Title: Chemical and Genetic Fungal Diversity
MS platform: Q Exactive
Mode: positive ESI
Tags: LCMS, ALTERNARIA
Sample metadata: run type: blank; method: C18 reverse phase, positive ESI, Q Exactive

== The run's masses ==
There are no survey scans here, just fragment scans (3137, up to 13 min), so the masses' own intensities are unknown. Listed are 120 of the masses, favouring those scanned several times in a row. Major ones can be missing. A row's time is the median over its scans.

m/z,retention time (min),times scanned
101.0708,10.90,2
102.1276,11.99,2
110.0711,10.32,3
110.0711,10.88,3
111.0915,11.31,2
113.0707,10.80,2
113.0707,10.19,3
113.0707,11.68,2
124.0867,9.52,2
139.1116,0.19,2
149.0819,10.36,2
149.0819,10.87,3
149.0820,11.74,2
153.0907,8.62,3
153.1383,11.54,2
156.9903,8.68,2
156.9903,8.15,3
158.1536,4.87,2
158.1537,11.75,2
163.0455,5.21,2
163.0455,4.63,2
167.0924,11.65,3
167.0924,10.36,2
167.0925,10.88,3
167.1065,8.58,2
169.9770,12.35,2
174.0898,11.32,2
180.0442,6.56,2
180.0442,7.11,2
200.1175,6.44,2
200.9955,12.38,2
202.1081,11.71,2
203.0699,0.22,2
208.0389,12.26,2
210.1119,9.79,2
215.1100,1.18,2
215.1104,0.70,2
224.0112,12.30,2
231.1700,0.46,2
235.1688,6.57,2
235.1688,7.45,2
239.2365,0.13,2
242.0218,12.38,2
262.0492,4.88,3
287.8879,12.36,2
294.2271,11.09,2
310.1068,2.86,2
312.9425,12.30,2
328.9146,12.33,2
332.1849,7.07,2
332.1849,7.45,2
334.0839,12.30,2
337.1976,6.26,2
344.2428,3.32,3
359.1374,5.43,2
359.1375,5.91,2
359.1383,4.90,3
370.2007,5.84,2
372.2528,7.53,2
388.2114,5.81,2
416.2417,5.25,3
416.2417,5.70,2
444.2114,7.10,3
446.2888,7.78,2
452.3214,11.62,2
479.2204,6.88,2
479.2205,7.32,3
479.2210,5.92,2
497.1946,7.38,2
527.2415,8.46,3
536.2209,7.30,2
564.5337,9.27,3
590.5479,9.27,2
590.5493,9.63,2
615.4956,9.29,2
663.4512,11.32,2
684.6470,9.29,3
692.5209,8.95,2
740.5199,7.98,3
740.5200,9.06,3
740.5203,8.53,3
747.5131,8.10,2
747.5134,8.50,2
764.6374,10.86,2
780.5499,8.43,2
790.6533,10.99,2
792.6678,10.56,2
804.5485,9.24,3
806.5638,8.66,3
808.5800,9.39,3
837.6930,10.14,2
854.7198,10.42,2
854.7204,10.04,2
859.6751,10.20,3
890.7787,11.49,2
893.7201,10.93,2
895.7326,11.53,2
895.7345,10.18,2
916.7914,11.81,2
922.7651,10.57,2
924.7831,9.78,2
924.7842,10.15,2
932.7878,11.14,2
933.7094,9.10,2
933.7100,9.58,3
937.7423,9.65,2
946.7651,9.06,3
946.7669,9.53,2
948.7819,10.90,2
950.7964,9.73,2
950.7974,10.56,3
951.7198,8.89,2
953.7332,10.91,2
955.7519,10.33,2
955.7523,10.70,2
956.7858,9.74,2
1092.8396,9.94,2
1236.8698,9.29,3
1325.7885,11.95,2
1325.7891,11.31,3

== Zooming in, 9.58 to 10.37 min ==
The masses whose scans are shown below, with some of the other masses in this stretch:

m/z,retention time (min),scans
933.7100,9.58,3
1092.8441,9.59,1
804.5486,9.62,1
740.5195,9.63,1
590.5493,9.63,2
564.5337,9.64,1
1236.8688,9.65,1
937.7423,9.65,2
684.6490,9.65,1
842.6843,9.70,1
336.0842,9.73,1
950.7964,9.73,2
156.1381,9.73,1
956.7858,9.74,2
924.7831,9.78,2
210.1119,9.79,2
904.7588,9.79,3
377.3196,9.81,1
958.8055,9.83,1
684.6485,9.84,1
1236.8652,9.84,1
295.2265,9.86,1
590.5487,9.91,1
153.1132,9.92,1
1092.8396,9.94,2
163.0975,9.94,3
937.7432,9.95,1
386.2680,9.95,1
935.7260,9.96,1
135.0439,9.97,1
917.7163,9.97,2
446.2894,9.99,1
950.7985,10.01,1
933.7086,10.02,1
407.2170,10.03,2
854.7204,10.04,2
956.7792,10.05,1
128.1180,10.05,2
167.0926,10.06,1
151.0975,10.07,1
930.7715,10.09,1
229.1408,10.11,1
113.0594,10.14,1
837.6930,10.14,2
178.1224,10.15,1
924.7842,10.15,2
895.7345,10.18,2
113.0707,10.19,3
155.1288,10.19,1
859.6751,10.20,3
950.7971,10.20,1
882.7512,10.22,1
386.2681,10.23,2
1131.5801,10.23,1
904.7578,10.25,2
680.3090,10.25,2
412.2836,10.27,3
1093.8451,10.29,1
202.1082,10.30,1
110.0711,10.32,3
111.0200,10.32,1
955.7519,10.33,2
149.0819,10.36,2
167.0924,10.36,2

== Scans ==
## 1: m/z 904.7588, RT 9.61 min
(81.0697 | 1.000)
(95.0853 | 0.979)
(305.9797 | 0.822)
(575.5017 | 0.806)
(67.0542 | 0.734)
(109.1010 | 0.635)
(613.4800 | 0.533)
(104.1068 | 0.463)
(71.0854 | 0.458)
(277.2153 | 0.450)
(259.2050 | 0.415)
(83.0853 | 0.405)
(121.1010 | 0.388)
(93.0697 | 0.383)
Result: Composition C55H102NO8+; not identified further. (p = 0.96).
Annotated peaks:
m/z 67.0542 C5H7+
m/z 71.0854 C5H11+
m/z 81.0697 C6H9+
m/z 83.0853 C6H11+
m/z 93.0697 C7H9+
m/z 95.0853 C7H11+
m/z 109.1010 C8H13+
m/z 121.1010 C9H13+
m/z 259.2050 C18H27O+
m/z 277.2153 C18H29O2+
m/z 575.5017 C37H67O4+

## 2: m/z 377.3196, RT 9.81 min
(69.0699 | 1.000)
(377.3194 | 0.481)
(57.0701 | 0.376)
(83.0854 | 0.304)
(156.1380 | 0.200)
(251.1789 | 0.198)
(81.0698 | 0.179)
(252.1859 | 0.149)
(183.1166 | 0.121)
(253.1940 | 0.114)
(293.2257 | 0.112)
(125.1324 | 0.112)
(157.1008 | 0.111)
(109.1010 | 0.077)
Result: Composition C28H41+; not identified further. (p = 1.00).
Annotated peaks:
m/z 57.0701 C4H9+
m/z 69.0699 C5H9+
m/z 81.0698 C6H9+
m/z 83.0854 C6H11+
m/z 109.1010 C8H13+
m/z 125.1324 C9H17+
m/z 157.1008 C12H13+
m/z 183.1166 C14H15+
m/z 251.1789 C19H23+
m/z 252.1859 C19H24+•
m/z 253.1940 C19H25+
m/z 293.2257 C22H29+ (loss of C6H12)
m/z 377.3194 C28H41+ (precursor)

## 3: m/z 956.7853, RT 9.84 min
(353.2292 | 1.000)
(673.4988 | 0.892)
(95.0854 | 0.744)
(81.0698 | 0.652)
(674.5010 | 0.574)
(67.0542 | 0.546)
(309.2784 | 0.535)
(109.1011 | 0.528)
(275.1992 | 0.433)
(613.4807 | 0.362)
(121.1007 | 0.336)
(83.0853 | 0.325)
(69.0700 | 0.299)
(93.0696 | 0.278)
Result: Fragments with one fitting formula: 121.1007 C9H13+, 109.1011 C8H13+, 95.0854 C7H11+, 93.0696 C7H9+, 83.0853 C6H11+, 81.0698 C6H9+, 69.0700 C5H9+, 67.0542 C5H7+.

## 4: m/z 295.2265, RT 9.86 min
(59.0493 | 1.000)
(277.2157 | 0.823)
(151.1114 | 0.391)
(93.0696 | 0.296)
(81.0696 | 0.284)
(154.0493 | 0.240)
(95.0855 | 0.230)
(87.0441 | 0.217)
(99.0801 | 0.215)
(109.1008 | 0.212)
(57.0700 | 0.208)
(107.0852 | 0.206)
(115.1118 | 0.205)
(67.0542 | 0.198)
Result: Composition C18H31O3+; not identified further. (p = 1.00).
Annotated peaks:
m/z 57.0700 C4H9+
m/z 59.0493 C3H7O+
m/z 67.0542 C5H7+
m/z 81.0696 C6H9+
m/z 87.0441 C4H7O2+
m/z 93.0696 C7H9+
m/z 95.0855 C7H11+
m/z 99.0801 C6H11O+
m/z 107.0852 C8H11+
m/z 109.1008 C8H13+
m/z 115.1118 C7H15O+
m/z 151.1114 C10H15O+
m/z 277.2157 C18H29O2+ (loss of H2O)

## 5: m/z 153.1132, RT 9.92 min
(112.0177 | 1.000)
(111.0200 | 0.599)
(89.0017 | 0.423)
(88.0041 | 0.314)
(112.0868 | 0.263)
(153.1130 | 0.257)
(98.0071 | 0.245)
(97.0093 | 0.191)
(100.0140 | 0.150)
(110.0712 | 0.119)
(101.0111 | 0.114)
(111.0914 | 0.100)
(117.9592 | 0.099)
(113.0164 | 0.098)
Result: Composition C7H13N4+; not identified further. A better scan would help confirm this. Some main peaks are unassigned, so the spectrum may be mixed.

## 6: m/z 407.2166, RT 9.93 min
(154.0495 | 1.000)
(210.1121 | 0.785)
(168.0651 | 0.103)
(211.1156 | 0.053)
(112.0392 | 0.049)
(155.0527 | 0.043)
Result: Formula candidates: C21H31N2O6+, score 0.64. If C21H31N2O6+: assigned ions: 210.1121 C11H16NO3+, 168.0651 C8H10NO3+, 154.0495 C7H8NO3+, 112.0392 C5H6NO2+.

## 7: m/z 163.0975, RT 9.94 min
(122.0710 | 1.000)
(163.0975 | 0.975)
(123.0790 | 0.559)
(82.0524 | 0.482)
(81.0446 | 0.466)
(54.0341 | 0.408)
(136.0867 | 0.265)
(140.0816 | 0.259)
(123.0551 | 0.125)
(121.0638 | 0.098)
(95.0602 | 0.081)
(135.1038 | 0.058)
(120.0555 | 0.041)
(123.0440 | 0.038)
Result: Composition C8H11N4+; not identified further. (p = 1.00).
Annotated peaks:
m/z 54.0341 C3H4N+
m/z 81.0446 C4H5N2+ (loss of C4H6N2)
m/z 95.0602 C5H7N2+ (loss of C3H4N2)
m/z 120.0555 C6H6N3+ (loss of C2H5N)
m/z 122.0710 C6H8N3+ (loss of C2H3N)
m/z 123.0790 C6H9N3+•
m/z 136.0867 C7H10N3+ (loss of HCN)
m/z 163.0975 C8H11N4+ (precursor)

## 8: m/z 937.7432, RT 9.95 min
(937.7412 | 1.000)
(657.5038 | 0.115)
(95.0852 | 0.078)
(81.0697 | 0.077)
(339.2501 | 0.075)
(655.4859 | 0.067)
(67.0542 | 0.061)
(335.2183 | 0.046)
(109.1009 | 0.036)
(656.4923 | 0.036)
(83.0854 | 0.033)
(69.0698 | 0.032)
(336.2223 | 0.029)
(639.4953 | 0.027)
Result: Ion formula probably C57H102NaO8+.
Annotated peaks:
m/z 67.0542 C5H7+
m/z 69.0698 C5H9+
m/z 81.0697 C6H9+
m/z 83.0854 C6H11+
m/z 95.0852 C7H11+
m/z 109.1009 C8H13+
m/z 335.2183 C18H32NaO4+
m/z 339.2501 C18H36NaO4+
m/z 657.5038 C39H70NaO6+
m/z 937.7412 C57H102NaO8+ (precursor)

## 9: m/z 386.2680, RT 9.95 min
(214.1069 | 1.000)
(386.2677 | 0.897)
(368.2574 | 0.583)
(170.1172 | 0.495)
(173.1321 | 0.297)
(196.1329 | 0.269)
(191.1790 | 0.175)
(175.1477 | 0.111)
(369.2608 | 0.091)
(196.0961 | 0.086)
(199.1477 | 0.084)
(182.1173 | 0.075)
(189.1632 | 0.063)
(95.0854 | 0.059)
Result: Likely formula C24H35NO3 ([M+H]+, ion C24H36NO3+). (p = 0.92).
Annotated peaks:
m/z 95.0854 C7H11+
m/z 170.1172 C9H16NO2+
m/z 173.1321 C13H17+
m/z 175.1477 C13H19+
m/z 182.1173 C10H16NO2+
m/z 189.1632 C14H21+
m/z 191.1790 C14H23+
m/z 196.0961 C10H14NO3+
m/z 196.1329 C11H18NO2+
m/z 199.1477 C15H19+
m/z 368.2574 C24H34NO2+ (loss of H2O)
m/z 386.2677 C24H36NO3+ (precursor)

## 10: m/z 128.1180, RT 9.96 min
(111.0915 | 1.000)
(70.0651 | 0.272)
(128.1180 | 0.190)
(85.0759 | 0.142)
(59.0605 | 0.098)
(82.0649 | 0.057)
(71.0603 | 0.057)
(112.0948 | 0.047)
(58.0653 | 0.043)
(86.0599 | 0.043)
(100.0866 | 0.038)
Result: Composition C6H14N3+; not identified further. (p = 1.00).
Candidates for C6H13N3 [M+H]+, with the chance of each:
0.10 2-(2-methyl-4,5-dihydroimidazol-1-yl)ethanamine, CC1=NCCN1CCN
0.90 something else
Annotated peaks:
m/z 58.0653 C3H8N+ (loss of C3H6N2)
m/z 59.0605 C2H7N2+ (loss of C4H7N)
m/z 70.0651 C4H8N+ (loss of C2H6N2)
m/z 71.0603 C3H7N2+ (loss of C3H7N)
m/z 82.0649 C5H8N+ (loss of CH6N2)
m/z 85.0759 C4H9N2+ (loss of C2H5N)
m/z 111.0915 C6H11N2+ (loss of NH3)
m/z 128.1180 C6H14N3+ (precursor)

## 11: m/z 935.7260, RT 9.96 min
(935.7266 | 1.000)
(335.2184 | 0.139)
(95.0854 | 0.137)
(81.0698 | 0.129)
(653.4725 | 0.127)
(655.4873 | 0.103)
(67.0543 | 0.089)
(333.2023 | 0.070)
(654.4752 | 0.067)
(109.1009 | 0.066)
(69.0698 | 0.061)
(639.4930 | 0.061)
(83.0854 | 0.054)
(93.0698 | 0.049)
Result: Likely formula C57H100O8 ([M+Na]+, ion C57H100NaO8+). A better scan would help confirm this. (p = 0.86).
Annotated peaks:
m/z 67.0543 C5H7+
m/z 69.0698 C5H9+
m/z 81.0698 C6H9+
m/z 83.0854 C6H11+
m/z 93.0698 C7H9+
m/z 95.0854 C7H11+
m/z 109.1009 C8H13+
m/z 333.2023 C18H30NaO4+
m/z 335.2184 C18H32NaO4+
m/z 639.4930 C39H68NaO5+
m/z 653.4725 C39H66NaO6+
m/z 655.4873 C39H68NaO6+
m/z 935.7266 C57H100NaO8+ (precursor)

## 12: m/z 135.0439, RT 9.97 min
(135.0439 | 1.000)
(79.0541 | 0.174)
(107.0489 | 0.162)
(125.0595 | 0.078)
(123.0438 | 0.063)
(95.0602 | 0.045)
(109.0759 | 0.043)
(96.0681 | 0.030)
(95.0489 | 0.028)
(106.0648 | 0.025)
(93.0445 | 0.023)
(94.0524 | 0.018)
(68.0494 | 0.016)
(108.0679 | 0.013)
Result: Composition C8H7O2+; not identified further. (p = 1.00).
Annotated peaks:
m/z 79.0541 C6H7+ (loss of C2O2)
m/z 107.0489 C7H7O+ (loss of CO)
m/z 135.0439 C8H7O2+ (precursor)

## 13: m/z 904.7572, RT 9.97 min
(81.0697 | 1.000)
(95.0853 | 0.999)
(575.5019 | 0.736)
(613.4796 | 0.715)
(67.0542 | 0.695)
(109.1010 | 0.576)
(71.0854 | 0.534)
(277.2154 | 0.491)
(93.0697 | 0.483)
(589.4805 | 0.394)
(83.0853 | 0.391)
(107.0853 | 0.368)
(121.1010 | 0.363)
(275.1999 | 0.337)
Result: Ion formula probably C55H102NO8+.
Annotated peaks:
m/z 67.0542 C5H7+
m/z 71.0854 C5H11+
m/z 81.0697 C6H9+
m/z 83.0853 C6H11+
m/z 93.0697 C7H9+
m/z 95.0853 C7H11+
m/z 107.0853 C8H11+
m/z 109.1010 C8H13+
m/z 121.1010 C9H13+
m/z 275.1999 C18H27O2+
m/z 277.2154 C18H29O2+
m/z 575.5019 C37H67O4+
m/z 589.4805 C37H65O5+

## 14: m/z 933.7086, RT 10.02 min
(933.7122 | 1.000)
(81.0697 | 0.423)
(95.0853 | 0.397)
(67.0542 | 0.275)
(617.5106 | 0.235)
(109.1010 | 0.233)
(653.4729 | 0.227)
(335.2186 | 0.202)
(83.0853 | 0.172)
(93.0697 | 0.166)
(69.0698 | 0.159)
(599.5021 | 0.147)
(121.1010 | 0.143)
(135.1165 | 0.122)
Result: Ion formula probably C57H96NaO8+.

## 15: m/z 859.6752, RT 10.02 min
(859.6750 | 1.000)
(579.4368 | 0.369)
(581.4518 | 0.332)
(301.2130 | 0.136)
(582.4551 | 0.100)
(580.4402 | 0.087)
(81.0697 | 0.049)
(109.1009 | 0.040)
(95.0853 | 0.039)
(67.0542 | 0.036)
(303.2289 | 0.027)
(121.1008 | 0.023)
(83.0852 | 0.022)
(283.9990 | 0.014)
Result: Ion formula probably C54H92NaO6+. (p = 0.61).
Annotated peaks:
m/z 67.0542 C5H7+
m/z 81.0697 C6H9+
m/z 83.0852 C6H11+
m/z 95.0853 C7H11+
m/z 109.1009 C8H13+
m/z 121.1008 C9H13+
m/z 301.2130 C18H30NaO2+
m/z 303.2289 C18H32NaO2+
m/z 579.4368 C36H60NaO4+
m/z 581.4518 C36H62NaO4+
m/z 859.6750 C54H92NaO6+ (precursor)

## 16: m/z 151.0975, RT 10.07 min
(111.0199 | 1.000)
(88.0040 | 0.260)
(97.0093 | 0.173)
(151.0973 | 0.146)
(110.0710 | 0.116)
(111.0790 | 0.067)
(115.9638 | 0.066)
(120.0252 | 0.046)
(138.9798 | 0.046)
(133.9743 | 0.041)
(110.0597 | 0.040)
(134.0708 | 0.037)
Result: Ion formula probably C7H11N4+. Some main peaks are unassigned, so the spectrum may be mixed.

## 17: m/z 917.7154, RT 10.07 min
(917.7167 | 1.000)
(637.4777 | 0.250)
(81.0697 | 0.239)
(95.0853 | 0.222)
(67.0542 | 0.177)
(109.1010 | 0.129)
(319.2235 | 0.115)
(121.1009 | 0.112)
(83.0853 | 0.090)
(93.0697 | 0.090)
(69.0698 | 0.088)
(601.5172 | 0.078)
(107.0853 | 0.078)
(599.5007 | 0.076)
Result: Likely formula C57H98O7 ([M+Na]+, ion C57H98NaO7+). (p = 0.72).
Annotated peaks:
m/z 67.0542 C5H7+
m/z 69.0698 C5H9+
m/z 81.0697 C6H9+
m/z 83.0853 C6H11+
m/z 93.0697 C7H9+
m/z 95.0853 C7H11+
m/z 107.0853 C8H11+
m/z 109.1010 C8H13+
m/z 121.1009 C9H13+
m/z 319.2235 C18H32NaO3+
m/z 637.4777 C39H66NaO5+
m/z 917.7167 C57H98NaO7+ (precursor)

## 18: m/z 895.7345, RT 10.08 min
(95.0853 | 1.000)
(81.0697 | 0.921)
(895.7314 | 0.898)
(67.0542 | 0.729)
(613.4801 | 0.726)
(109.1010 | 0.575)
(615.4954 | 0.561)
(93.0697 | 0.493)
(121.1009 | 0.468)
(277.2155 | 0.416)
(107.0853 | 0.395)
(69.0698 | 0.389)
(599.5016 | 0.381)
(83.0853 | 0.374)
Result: Ion formula probably C55H100NaO7+.
Annotated peaks:
m/z 67.0542 C5H7+
m/z 69.0698 C5H9+
m/z 81.0697 C6H9+
m/z 83.0853 C6H11+
m/z 93.0697 C7H9+
m/z 95.0853 C7H11+
m/z 107.0853 C8H11+
m/z 109.1010 C8H13+
m/z 121.1009 C9H13+
m/z 277.2155 C18H29O2+
m/z 895.7314 C55H100NaO7+ (precursor)

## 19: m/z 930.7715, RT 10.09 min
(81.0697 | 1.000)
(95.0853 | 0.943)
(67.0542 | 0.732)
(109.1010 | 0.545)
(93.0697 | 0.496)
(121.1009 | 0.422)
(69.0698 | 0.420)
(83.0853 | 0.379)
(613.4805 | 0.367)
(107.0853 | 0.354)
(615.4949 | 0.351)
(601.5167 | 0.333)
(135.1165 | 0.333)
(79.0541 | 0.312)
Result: Likely formula C57H100O8 ([M+NH4]+, ion C57H104NO8+). (p = 0.87).
Annotated peaks:
m/z 67.0542 C5H7+
m/z 69.0698 C5H9+
m/z 79.0541 C6H7+
m/z 81.0697 C6H9+
m/z 83.0853 C6H11+
m/z 93.0697 C7H9+
m/z 95.0853 C7H11+
m/z 107.0853 C8H11+
m/z 109.1010 C8H13+
m/z 121.1009 C9H13+
m/z 135.1165 C10H15+
m/z 601.5167 C39H69O4+
m/z 613.4805 C39H65O5+
m/z 615.4949 C39H67O5+

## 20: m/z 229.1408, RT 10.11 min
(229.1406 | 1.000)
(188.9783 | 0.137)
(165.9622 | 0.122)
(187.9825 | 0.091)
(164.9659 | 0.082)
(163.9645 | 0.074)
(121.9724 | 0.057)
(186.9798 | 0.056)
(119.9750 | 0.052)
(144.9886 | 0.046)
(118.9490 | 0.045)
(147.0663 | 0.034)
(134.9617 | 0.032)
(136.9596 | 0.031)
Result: Ion formula probably C10H22NaO4+. This ion alone may not settle the call.

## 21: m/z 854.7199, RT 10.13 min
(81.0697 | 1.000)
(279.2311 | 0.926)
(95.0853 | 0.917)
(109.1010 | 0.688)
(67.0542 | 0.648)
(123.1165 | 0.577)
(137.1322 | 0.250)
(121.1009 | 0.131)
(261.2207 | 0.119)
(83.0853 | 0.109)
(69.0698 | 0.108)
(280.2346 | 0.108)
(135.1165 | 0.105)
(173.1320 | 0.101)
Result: Likely formula C54H92O6 ([M+NH4]+, ion C54H96NO6+). A better scan would help confirm this. (p = 0.73).
Annotated peaks:
m/z 67.0542 C5H7+
m/z 69.0698 C5H9+
m/z 81.0697 C6H9+
m/z 83.0853 C6H11+
m/z 95.0853 C7H11+
m/z 109.1010 C8H13+
m/z 121.1009 C9H13+
m/z 123.1165 C9H15+
m/z 135.1165 C10H15+
m/z 137.1322 C10H17+
m/z 173.1320 C13H17+
m/z 261.2207 C18H29O+
m/z 279.2311 C18H31O2+

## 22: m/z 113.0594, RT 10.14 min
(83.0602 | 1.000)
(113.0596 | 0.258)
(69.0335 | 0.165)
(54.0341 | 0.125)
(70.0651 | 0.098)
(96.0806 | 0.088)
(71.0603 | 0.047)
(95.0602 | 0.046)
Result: Ion formula probably C6H9O2+. May be an in-source fragment. Some main peaks are unassigned, so the spectrum may be mixed.

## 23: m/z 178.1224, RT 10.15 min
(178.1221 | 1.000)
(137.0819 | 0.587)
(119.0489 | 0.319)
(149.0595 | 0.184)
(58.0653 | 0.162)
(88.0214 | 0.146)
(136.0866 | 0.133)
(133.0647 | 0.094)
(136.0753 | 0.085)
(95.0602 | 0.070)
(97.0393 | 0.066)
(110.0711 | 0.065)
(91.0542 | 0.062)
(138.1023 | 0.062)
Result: Ion formula probably C11H16NO+.

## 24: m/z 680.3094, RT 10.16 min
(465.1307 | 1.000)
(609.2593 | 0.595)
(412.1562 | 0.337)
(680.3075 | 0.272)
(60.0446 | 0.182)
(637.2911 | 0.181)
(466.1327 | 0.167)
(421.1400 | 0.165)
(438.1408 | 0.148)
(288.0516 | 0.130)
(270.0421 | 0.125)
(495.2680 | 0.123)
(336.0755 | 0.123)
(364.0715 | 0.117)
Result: Fragments with one fitting formula: 60.0446 C2H6NO+.

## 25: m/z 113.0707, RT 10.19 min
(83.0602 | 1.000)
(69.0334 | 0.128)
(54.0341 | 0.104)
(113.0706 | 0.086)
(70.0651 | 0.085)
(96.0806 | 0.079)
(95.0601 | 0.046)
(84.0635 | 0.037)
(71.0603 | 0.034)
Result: Likely formula C5H8N2O ([M+H]+, ion C5H9N2O+). (p = 0.92).
Candidates for C5H8N2O [M+H]+, with the chance of each:
0.28 2H-pyrimidin-1-ylmethanol, OCN1C=CC=NC1
0.72 something else
Annotated peaks:
m/z 54.0341 C3H4N+ (loss of C2H5NO)
m/z 69.0334 C4H5O+ (loss of CH4N2)
m/z 70.0651 C4H8N+ (loss of HNCO)
m/z 83.0602 C4H7N2+ (loss of CH2O)
m/z 95.0601 C5H7N2+ (loss of H2O)
m/z 113.0706 C5H9N2O+ (precursor)

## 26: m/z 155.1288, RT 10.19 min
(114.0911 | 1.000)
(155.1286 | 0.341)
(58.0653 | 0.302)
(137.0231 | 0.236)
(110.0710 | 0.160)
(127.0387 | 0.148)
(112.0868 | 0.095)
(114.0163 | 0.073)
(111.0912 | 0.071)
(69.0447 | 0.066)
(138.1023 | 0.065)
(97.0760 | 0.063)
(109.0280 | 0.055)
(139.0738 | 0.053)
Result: Likely formula C7H14N4 ([M+H]+, ion C7H15N4+).

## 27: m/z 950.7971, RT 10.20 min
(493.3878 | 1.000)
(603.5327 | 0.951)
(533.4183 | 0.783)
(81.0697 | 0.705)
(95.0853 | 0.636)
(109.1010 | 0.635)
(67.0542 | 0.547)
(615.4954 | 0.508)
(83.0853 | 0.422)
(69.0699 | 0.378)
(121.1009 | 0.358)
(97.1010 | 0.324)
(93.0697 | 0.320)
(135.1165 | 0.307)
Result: Ion formula probably C57H108NO9+.
Annotated peaks:
m/z 67.0542 C5H7+
m/z 69.0699 C5H9+
m/z 81.0697 C6H9+
m/z 83.0853 C6H11+
m/z 93.0697 C7H9+
m/z 95.0853 C7H11+
m/z 97.1010 C7H13+
m/z 109.1010 C8H13+
m/z 121.1009 C9H13+
m/z 135.1165 C10H15+
m/z 493.3878 C30H53O5+
m/z 533.4183 C33H57O5+
m/z 603.5327 C39H71O4+

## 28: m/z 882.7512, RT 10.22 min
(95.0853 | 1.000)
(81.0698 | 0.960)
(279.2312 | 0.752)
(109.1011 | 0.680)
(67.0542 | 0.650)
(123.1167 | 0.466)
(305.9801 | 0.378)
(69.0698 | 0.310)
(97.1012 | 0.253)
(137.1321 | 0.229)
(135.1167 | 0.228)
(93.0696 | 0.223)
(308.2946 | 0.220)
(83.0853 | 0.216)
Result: Ion formula probably C56H100NO6+. (p = 0.85).
Annotated peaks:
m/z 67.0542 C5H7+
m/z 69.0698 C5H9+
m/z 81.0698 C6H9+
m/z 83.0853 C6H11+
m/z 93.0696 C7H9+
m/z 95.0853 C7H11+
m/z 97.1012 C7H13+
m/z 109.1011 C8H13+
m/z 123.1167 C9H15+
m/z 135.1167 C10H15+
m/z 137.1321 C10H17+
m/z 279.2312 C18H31O2+
m/z 308.2946 C20H38NO+

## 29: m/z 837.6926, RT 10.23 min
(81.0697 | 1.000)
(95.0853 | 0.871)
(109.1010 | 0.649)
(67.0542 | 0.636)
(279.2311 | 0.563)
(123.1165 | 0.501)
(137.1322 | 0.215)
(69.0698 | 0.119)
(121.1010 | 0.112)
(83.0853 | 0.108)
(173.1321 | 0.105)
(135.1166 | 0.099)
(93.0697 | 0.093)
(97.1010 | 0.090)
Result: Ion formula probably C54H93O6+. This ion alone may not settle the call. (p = 0.71).
Annotated peaks:
m/z 67.0542 C5H7+
m/z 69.0698 C5H9+
m/z 81.0697 C6H9+
m/z 83.0853 C6H11+
m/z 93.0697 C7H9+
m/z 95.0853 C7H11+
m/z 97.1010 C7H13+
m/z 109.1010 C8H13+
m/z 121.1010 C9H13+
m/z 123.1165 C9H15+
m/z 135.1166 C10H15+
m/z 137.1322 C10H17+
m/z 173.1321 C13H17+
m/z 279.2311 C18H31O2+

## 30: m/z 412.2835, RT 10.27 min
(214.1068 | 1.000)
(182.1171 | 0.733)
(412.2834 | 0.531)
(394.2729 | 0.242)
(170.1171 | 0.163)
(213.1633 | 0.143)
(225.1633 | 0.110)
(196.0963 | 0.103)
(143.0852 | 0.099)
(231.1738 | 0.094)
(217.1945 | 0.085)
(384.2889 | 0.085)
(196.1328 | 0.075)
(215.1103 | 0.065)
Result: Composition C26H38NO3+; not identified further. (p = 0.99).
Annotated peaks:
m/z 143.0852 C11H11+
m/z 170.1171 C9H16NO2+
m/z 182.1171 C10H16NO2+
m/z 196.0963 C10H14NO3+
m/z 196.1328 C11H18NO2+
m/z 213.1633 C16H21+
m/z 217.1945 C16H25+
m/z 225.1633 C17H21+
m/z 231.1738 C16H23O+
m/z 384.2889 C25H38NO2+ (loss of CO)
m/z 394.2729 C26H36NO2+ (loss of H2O)
m/z 412.2834 C26H38NO3+ (precursor)

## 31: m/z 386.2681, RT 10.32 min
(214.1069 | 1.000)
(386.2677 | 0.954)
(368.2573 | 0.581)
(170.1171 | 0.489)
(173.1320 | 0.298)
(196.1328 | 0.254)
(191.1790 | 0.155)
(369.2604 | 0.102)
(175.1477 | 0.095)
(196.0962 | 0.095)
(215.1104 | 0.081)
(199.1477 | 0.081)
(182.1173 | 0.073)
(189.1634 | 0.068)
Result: Likely formula C24H35NO3 ([M+H]+, ion C24H36NO3+). (p = 0.92).
Annotated peaks:
m/z 170.1171 C9H16NO2+
m/z 173.1320 C13H17+
m/z 175.1477 C13H19+
m/z 182.1173 C10H16NO2+
m/z 189.1634 C14H21+
m/z 191.1790 C14H23+
m/z 196.0962 C10H14NO3+
m/z 196.1328 C11H18NO2+
m/z 199.1477 C15H19+
m/z 368.2573 C24H34NO2+ (loss of H2O)
m/z 386.2677 C24H36NO3+ (precursor)

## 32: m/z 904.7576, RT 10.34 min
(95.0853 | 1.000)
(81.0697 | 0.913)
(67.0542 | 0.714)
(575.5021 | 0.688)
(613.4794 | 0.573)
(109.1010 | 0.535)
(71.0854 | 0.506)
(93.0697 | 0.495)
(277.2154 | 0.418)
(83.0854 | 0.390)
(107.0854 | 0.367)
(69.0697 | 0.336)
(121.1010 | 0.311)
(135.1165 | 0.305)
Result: Ion formula probably C55H102NO8+.
Annotated peaks:
m/z 67.0542 C5H7+
m/z 69.0697 C5H9+
m/z 71.0854 C5H11+
m/z 81.0697 C6H9+
m/z 83.0854 C6H11+
m/z 93.0697 C7H9+
m/z 95.0853 C7H11+
m/z 107.0854 C8H11+
m/z 109.1010 C8H13+
m/z 121.1010 C9H13+
m/z 135.1165 C10H15+
m/z 277.2154 C18H29O2+
m/z 575.5021 C37H67O4+

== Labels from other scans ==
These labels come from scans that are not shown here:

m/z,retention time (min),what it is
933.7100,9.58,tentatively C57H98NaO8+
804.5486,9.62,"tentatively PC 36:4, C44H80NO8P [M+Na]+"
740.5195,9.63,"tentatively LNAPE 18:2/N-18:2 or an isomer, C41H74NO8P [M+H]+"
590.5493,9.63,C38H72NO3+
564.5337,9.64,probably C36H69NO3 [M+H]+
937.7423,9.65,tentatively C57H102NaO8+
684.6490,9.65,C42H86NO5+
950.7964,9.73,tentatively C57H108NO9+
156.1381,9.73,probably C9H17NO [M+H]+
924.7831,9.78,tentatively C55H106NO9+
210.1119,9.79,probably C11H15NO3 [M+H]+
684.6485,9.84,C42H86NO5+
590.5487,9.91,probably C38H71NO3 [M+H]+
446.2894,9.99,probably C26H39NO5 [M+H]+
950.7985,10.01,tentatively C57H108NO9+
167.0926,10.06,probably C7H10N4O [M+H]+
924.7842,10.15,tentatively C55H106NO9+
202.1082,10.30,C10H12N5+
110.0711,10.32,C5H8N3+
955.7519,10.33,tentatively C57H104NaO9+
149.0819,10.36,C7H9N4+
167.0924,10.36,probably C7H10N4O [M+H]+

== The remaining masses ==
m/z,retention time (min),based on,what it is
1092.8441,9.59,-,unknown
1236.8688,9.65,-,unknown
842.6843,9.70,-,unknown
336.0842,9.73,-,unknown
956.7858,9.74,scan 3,unknown
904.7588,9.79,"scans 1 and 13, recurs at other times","C55H102NO8+ (perhaps background, or a peak's tail)"
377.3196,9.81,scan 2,C28H41+
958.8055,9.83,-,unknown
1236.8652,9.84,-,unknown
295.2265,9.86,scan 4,C18H31O3+
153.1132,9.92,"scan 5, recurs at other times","probably C7H13N4+ (the spectrum may be mixed) (perhaps background, or a peak's tail)"
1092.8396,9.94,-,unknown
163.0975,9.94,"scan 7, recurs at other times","C8H11N4+ (perhaps background, or a peak's tail)"
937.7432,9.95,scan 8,tentatively C57H102NaO8+
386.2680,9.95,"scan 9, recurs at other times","probably C24H35NO3 [M+H]+ (perhaps background, or a peak's tail)"
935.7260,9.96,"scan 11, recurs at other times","probably C57H100O8 [M+Na]+ (perhaps background, or a peak's tail)"
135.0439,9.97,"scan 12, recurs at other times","C8H7O2+ (perhaps background, or a peak's tail)"
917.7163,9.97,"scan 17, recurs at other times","probably C57H98O7 [M+Na]+ (perhaps background, or a peak's tail)"
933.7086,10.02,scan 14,perhaps an isotope peak of C57H96NaO8+
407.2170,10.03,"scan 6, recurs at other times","unknown (perhaps background, or a peak's tail)"
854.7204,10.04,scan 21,probably C54H92O6 [M+NH4]+
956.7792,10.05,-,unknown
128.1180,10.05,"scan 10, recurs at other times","C6H14N3+ (perhaps background, or a peak's tail)"
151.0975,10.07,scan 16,tentatively C7H11N4+ (the spectrum may be mixed)
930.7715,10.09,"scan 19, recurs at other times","probably C57H100O8 [M+NH4]+ (perhaps background, or a peak's tail)"
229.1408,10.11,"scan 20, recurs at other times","tentatively C10H22NaO4+ (perhaps background, or a peak's tail)"
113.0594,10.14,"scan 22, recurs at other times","tentatively C6H9O2+ (the spectrum may be mixed) (perhaps background, or a peak's tail)"
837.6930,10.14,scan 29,tentatively C54H93O6+
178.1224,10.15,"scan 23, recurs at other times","tentatively C11H16NO+ (perhaps background, or a peak's tail)"
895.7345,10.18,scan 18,tentatively C55H100NaO7+
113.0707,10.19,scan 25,probably C5H8N2O [M+H]+
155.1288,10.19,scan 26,probably C7H14N4 [M+H]+
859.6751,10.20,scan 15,tentatively C54H92NaO6+
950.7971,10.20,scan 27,tentatively C57H108NO9+
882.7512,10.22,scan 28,tentatively C56H100NO6+
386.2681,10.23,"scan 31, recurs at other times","probably C24H35NO3 [M+H]+ (perhaps background, or a peak's tail)"
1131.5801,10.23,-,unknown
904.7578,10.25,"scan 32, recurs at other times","tentatively C55H102NO8+ (perhaps background, or a peak's tail)"
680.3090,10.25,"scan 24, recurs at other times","unknown (perhaps background, or a peak's tail)"
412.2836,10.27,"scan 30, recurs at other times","C26H38NO3+ (perhaps background, or a peak's tail)"
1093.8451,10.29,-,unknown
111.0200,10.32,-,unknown